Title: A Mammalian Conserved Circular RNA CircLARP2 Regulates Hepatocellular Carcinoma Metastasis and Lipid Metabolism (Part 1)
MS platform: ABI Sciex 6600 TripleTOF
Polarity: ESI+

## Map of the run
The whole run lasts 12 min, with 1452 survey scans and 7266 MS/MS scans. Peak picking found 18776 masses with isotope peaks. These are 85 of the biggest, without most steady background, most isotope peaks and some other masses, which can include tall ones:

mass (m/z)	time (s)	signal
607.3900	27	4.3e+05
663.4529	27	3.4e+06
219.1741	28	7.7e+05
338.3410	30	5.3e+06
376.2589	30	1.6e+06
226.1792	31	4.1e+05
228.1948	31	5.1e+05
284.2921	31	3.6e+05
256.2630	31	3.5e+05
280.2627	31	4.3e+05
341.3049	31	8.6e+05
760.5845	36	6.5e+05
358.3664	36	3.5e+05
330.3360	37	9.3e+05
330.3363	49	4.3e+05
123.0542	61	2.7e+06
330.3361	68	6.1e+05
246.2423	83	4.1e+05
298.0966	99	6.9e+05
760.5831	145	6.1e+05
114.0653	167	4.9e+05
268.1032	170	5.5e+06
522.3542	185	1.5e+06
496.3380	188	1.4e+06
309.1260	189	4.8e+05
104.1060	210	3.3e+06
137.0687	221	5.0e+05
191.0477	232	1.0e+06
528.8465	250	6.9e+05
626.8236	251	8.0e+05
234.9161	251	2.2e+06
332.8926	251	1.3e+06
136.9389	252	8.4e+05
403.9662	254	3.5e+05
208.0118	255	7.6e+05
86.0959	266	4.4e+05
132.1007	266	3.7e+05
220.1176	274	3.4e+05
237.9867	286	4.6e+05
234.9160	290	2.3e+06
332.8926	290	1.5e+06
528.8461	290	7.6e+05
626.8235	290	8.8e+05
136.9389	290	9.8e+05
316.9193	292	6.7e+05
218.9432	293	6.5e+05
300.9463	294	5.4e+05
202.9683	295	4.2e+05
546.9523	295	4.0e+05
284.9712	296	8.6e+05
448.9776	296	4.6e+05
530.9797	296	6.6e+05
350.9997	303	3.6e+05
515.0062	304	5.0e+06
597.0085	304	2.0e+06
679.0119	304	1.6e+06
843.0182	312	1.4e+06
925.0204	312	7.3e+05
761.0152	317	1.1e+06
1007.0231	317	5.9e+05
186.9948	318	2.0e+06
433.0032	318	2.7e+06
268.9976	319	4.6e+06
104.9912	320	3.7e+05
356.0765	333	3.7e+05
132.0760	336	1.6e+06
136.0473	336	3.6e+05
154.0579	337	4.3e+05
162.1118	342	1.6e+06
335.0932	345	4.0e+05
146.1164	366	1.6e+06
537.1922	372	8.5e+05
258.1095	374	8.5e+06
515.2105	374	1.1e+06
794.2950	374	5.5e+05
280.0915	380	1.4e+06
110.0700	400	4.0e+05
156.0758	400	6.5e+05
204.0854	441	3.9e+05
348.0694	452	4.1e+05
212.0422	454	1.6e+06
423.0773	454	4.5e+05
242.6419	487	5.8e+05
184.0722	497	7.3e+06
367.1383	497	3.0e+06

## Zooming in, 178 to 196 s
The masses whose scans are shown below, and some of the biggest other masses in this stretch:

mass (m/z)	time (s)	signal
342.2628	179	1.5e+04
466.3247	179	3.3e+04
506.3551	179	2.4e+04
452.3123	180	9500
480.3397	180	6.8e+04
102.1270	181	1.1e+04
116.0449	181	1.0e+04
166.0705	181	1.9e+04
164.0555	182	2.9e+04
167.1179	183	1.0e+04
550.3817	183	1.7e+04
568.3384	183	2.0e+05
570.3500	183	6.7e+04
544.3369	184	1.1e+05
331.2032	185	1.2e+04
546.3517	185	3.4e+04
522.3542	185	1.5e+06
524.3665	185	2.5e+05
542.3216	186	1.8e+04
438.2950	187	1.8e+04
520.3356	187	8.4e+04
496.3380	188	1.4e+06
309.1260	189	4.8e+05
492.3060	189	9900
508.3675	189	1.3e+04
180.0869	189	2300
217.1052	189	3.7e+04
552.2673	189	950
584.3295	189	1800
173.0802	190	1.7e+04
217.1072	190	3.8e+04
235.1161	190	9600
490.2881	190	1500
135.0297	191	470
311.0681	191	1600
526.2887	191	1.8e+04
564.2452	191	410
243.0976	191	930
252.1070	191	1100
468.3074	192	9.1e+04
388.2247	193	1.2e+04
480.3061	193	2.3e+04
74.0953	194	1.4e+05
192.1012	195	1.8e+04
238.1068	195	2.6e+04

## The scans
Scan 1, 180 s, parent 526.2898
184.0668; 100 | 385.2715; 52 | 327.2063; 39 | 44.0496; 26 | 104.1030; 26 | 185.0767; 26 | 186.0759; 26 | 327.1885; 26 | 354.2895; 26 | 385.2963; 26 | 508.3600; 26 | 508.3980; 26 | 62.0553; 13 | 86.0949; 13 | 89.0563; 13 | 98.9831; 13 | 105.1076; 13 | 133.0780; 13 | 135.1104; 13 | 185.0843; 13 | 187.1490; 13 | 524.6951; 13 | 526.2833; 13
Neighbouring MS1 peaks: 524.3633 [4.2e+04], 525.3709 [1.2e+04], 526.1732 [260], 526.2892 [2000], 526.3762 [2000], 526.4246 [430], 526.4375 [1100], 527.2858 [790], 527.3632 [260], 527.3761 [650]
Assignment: Tentative composition C27H45NO7P+. A better scan would help confirm this. The spectrum may be mixed.

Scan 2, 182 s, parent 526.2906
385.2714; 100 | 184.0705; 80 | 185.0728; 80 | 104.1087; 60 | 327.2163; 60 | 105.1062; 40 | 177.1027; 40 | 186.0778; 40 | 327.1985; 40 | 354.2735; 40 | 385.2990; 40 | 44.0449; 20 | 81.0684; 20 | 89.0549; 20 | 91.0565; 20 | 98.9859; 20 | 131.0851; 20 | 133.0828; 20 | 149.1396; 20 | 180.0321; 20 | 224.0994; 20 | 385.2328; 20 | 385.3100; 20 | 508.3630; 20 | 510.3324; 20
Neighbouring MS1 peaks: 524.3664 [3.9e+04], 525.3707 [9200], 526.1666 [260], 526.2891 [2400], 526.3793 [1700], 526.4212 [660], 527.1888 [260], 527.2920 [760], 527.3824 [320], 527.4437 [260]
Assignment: The ion is C27H45NO7P+. A better scan would help confirm this. The spectrum may be mixed.

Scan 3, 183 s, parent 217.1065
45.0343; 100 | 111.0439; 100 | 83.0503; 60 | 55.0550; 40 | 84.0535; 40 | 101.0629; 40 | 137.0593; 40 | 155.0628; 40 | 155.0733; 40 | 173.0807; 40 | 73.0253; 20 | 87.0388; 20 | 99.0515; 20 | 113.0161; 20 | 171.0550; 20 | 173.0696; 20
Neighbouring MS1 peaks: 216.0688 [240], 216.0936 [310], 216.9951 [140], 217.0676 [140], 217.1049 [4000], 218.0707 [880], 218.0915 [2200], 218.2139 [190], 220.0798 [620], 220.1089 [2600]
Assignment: Tentative composition C10H17O5+.
Candidates for C10H16O5 [M+H]+, with the chance of each:
  Lactone G (AA-DEG), O=C1CCCCC(=O)OCCOCCO1, p=0.20
  other, p=0.80
Peak formulas, by exact mass:
  m/z 173.0807 C8H13O4+ (C2H4O lost)
  m/z 137.0593 C8H9O2+
  m/z 111.0439 C6H7O2+
  m/z 83.0503 C5H7O+
  m/z 55.0550 C4H7+
  m/z 45.0343 C2H5O+

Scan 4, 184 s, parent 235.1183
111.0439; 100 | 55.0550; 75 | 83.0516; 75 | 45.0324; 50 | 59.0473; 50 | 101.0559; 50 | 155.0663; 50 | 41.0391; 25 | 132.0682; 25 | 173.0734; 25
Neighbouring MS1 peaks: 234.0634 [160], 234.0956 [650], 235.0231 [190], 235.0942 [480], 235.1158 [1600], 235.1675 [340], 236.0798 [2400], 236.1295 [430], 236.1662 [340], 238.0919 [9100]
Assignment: C10H19O6+; most likely C10H18O6 as [M+H]+. No structure assigned. Some main peaks are unassigned, so the spectrum may be mixed.

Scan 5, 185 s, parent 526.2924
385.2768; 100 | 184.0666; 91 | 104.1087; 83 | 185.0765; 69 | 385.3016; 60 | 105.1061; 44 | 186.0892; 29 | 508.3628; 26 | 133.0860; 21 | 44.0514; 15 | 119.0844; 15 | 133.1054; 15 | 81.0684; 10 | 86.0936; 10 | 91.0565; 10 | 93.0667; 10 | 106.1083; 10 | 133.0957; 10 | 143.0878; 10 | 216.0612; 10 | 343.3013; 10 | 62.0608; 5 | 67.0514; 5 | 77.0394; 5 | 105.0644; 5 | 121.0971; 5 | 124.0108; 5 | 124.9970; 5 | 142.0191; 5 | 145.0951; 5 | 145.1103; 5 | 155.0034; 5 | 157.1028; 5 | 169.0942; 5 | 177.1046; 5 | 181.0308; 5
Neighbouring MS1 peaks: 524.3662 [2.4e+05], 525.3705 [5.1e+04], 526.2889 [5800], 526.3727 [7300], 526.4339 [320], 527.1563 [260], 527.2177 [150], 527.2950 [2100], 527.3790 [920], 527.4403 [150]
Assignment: A weak lead: LPE 22:6, C27H44NO7P, [M+H]+. The spectrum may be mixed.

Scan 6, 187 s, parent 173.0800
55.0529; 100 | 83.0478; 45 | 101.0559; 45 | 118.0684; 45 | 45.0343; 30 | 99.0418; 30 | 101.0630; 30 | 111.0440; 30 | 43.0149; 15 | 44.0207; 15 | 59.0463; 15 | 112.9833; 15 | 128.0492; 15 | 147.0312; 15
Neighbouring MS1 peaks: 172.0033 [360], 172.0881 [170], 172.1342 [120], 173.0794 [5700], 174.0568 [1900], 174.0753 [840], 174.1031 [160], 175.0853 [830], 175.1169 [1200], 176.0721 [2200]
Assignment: Elutes with scan 3, whose fragments include this mass, so it may be a piece broken off in the ion source. Going by this scan only: Tentative composition C8H13O4+. Some main peaks are unassigned, so the spectrum may be mixed.

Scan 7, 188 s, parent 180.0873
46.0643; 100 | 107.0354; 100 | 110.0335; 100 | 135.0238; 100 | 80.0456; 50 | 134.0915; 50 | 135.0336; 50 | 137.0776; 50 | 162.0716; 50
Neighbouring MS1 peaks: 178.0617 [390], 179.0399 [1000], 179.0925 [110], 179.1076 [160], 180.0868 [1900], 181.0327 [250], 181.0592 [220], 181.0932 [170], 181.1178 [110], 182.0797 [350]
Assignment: Tentative composition C7H10N5O+. The call may need more than this one scan.

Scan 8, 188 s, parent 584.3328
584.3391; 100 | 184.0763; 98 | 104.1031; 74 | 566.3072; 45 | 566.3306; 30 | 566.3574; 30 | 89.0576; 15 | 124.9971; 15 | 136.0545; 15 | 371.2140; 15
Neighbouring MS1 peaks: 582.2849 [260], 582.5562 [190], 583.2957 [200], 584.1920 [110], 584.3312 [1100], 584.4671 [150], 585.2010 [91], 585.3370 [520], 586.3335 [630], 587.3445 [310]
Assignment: Tentative composition C30H51NO8P+. A better scan would help confirm this.

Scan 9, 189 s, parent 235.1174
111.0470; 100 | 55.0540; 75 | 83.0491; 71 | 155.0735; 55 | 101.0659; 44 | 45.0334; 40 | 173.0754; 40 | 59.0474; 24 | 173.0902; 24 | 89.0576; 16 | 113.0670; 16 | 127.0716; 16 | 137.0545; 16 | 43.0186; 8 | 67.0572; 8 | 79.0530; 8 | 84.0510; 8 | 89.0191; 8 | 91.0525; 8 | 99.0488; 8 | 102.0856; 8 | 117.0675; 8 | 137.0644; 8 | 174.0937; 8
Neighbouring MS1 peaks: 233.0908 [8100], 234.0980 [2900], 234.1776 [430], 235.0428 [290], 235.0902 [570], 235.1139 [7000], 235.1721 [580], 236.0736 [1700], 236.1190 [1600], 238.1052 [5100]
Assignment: The ion is C10H19O6+. A better scan would help confirm this. Some main peaks are unassigned, so the spectrum may be mixed.

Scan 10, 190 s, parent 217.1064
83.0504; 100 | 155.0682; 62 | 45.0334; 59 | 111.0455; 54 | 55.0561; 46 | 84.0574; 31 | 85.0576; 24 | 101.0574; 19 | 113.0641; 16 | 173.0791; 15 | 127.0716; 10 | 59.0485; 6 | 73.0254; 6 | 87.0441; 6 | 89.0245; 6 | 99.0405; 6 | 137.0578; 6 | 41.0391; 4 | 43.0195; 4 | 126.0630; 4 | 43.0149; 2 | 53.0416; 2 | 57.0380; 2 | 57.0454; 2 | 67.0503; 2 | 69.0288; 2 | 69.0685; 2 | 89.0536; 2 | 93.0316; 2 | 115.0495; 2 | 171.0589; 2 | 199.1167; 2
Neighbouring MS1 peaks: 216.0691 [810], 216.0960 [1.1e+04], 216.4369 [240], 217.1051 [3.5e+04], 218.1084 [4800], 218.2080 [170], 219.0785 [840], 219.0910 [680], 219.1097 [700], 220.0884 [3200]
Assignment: Tentative composition C10H17O5+. A better scan would help confirm this.

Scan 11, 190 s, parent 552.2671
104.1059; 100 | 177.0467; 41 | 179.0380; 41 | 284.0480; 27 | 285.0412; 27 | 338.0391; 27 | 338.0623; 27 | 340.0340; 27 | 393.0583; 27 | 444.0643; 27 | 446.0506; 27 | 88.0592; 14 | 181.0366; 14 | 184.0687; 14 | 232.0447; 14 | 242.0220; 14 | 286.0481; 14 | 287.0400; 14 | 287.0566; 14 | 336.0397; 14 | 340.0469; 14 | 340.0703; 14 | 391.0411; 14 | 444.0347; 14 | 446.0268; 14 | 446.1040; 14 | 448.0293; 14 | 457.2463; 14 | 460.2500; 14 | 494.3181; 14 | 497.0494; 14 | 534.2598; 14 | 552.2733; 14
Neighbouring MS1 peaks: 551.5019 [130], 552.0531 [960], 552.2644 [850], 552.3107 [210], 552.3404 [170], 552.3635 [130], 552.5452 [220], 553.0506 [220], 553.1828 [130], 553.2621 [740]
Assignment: Small ions: 104.1059 C5H14NO+. Commonly read as 104.1059 (choline), though other structures fit. The spectrum may be mixed.

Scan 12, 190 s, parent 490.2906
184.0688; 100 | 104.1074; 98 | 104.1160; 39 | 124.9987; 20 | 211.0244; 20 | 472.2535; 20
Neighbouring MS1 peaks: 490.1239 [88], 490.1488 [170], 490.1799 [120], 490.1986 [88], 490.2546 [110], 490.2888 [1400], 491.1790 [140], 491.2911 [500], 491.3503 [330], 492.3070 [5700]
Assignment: The ion is C24H45NO7P+.

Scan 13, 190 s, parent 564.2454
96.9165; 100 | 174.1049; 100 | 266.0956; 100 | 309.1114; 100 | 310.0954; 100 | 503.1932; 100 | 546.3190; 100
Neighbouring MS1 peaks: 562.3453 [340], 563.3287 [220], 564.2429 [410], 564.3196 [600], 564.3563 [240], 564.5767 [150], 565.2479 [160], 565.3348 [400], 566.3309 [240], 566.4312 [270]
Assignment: Elutes with scan 5, and together they fit one molecule, C27H44NO7P, as [M+H]+ there and [M+K]+ here. The ion is then C27H44KNO7P+.
Peak formulas, by exact mass:
  m/z 503.1932 C25H37KO6P+ (C2H7NO lost)
  m/z 310.0954 C13H22KNO3P+

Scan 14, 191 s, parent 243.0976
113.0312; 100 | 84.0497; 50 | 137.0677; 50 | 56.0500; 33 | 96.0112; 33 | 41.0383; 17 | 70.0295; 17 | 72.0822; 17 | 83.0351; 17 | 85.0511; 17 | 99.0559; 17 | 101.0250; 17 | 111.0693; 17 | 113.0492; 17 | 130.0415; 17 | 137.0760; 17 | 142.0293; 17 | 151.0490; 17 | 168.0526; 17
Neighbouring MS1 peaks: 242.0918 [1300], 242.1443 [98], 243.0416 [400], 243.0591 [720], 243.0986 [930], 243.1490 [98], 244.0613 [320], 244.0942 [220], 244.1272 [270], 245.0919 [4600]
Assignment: Small ions: 99.0559 C4H7N2O+, 72.0822 C4H10N+, 70.0295 C3H4NO+, 56.0500 C3H6N+, 41.0383 C3H5+. The spectrum may be mixed.

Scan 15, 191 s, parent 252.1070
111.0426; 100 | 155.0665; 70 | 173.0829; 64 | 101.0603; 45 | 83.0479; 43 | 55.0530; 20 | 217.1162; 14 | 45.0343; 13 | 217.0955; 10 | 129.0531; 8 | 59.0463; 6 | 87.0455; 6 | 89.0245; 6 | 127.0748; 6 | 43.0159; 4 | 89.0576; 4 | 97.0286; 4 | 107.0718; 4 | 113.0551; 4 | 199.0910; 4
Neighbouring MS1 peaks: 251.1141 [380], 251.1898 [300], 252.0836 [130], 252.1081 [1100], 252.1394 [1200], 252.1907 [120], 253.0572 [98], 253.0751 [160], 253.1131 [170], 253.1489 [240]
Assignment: Small ions: 87.0455 C4H7O2+, 55.0530 C4H7+, 45.0343 C2H5O+. The spectrum may be mixed.

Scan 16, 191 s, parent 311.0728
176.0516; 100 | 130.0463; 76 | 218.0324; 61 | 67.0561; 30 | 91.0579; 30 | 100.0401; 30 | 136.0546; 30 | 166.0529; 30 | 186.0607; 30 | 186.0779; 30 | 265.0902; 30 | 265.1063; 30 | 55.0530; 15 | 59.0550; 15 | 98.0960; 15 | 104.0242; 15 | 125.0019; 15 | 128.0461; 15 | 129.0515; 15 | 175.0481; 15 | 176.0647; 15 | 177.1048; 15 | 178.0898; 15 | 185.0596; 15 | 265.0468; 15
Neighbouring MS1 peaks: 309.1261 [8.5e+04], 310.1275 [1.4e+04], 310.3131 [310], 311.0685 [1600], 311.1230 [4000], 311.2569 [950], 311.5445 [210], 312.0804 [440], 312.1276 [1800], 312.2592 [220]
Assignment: Small ions: 100.0401 C4H6NO2+, 98.0960 C6H12N+, 55.0530 C4H7+.

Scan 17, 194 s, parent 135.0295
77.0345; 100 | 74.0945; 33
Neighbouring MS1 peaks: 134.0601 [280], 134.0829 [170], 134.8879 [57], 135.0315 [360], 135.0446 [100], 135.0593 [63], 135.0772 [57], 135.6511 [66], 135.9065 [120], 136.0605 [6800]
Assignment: Tentative composition C5H3N4O+. This ion alone may not settle the call. Some main peaks are unassigned, so the spectrum may be mixed. The spectrum may be mixed.

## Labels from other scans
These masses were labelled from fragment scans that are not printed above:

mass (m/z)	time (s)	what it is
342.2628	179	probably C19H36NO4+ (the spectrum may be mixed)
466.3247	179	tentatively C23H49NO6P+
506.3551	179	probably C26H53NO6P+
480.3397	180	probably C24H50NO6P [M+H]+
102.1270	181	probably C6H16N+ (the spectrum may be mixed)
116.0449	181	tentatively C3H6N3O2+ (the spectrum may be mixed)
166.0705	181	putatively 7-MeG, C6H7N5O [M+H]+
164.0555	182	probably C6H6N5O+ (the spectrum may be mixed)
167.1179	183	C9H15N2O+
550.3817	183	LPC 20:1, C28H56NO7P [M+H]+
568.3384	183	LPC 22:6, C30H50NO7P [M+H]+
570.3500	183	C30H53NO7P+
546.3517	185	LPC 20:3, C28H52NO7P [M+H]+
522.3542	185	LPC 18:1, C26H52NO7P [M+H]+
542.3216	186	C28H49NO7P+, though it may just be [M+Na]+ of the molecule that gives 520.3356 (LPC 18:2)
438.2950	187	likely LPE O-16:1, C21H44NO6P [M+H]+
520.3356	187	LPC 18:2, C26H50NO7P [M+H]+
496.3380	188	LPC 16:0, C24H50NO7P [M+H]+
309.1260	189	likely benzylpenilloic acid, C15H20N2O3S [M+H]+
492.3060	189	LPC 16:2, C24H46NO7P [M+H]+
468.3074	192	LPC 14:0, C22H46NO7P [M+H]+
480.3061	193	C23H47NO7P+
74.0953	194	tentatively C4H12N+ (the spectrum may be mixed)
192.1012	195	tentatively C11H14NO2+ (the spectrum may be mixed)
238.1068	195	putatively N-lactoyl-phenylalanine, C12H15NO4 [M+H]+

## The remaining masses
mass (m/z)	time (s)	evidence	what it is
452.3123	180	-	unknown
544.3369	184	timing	probably [M+Na]+ of the molecule that gives 522.3542 (LPC 18:1)
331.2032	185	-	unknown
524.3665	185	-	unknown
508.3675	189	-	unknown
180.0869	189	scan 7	tentatively C7H10N5O+
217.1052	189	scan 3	tentatively C10H17O5+
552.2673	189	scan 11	unknown
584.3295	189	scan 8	tentatively C30H51NO8P+
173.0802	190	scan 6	tentatively C8H13O4+ (the spectrum may be mixed)
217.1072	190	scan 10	tentatively C10H17O5+
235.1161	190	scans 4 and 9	probably C10H18O6 [M+H]+ (the spectrum may be mixed)
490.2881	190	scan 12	probably C24H45NO7P+
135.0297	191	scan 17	tentatively C5H3N4O+ (the spectrum may be mixed)
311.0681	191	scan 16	unknown
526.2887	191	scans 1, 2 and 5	tentatively LPE 22:6, C27H44NO7P [M+H]+ (the spectrum may be mixed)
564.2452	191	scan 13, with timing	probably [M+K]+ of the molecule that gives 526.2887 (tentatively LPE 22:6)
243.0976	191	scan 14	unknown
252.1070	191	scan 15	unknown
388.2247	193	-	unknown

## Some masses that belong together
- At 185 s, 2 masses probably come from one molecule, LPC 18:1 (C26H52NO7P): 522.3542 [M+H]+ and 544.3369 [M+Na]+.
- At 191 s, 2 masses probably come from one molecule, tentatively LPE 22:6 (C27H44NO7P): 526.2887 [M+H]+ and 564.2452 [M+K]+.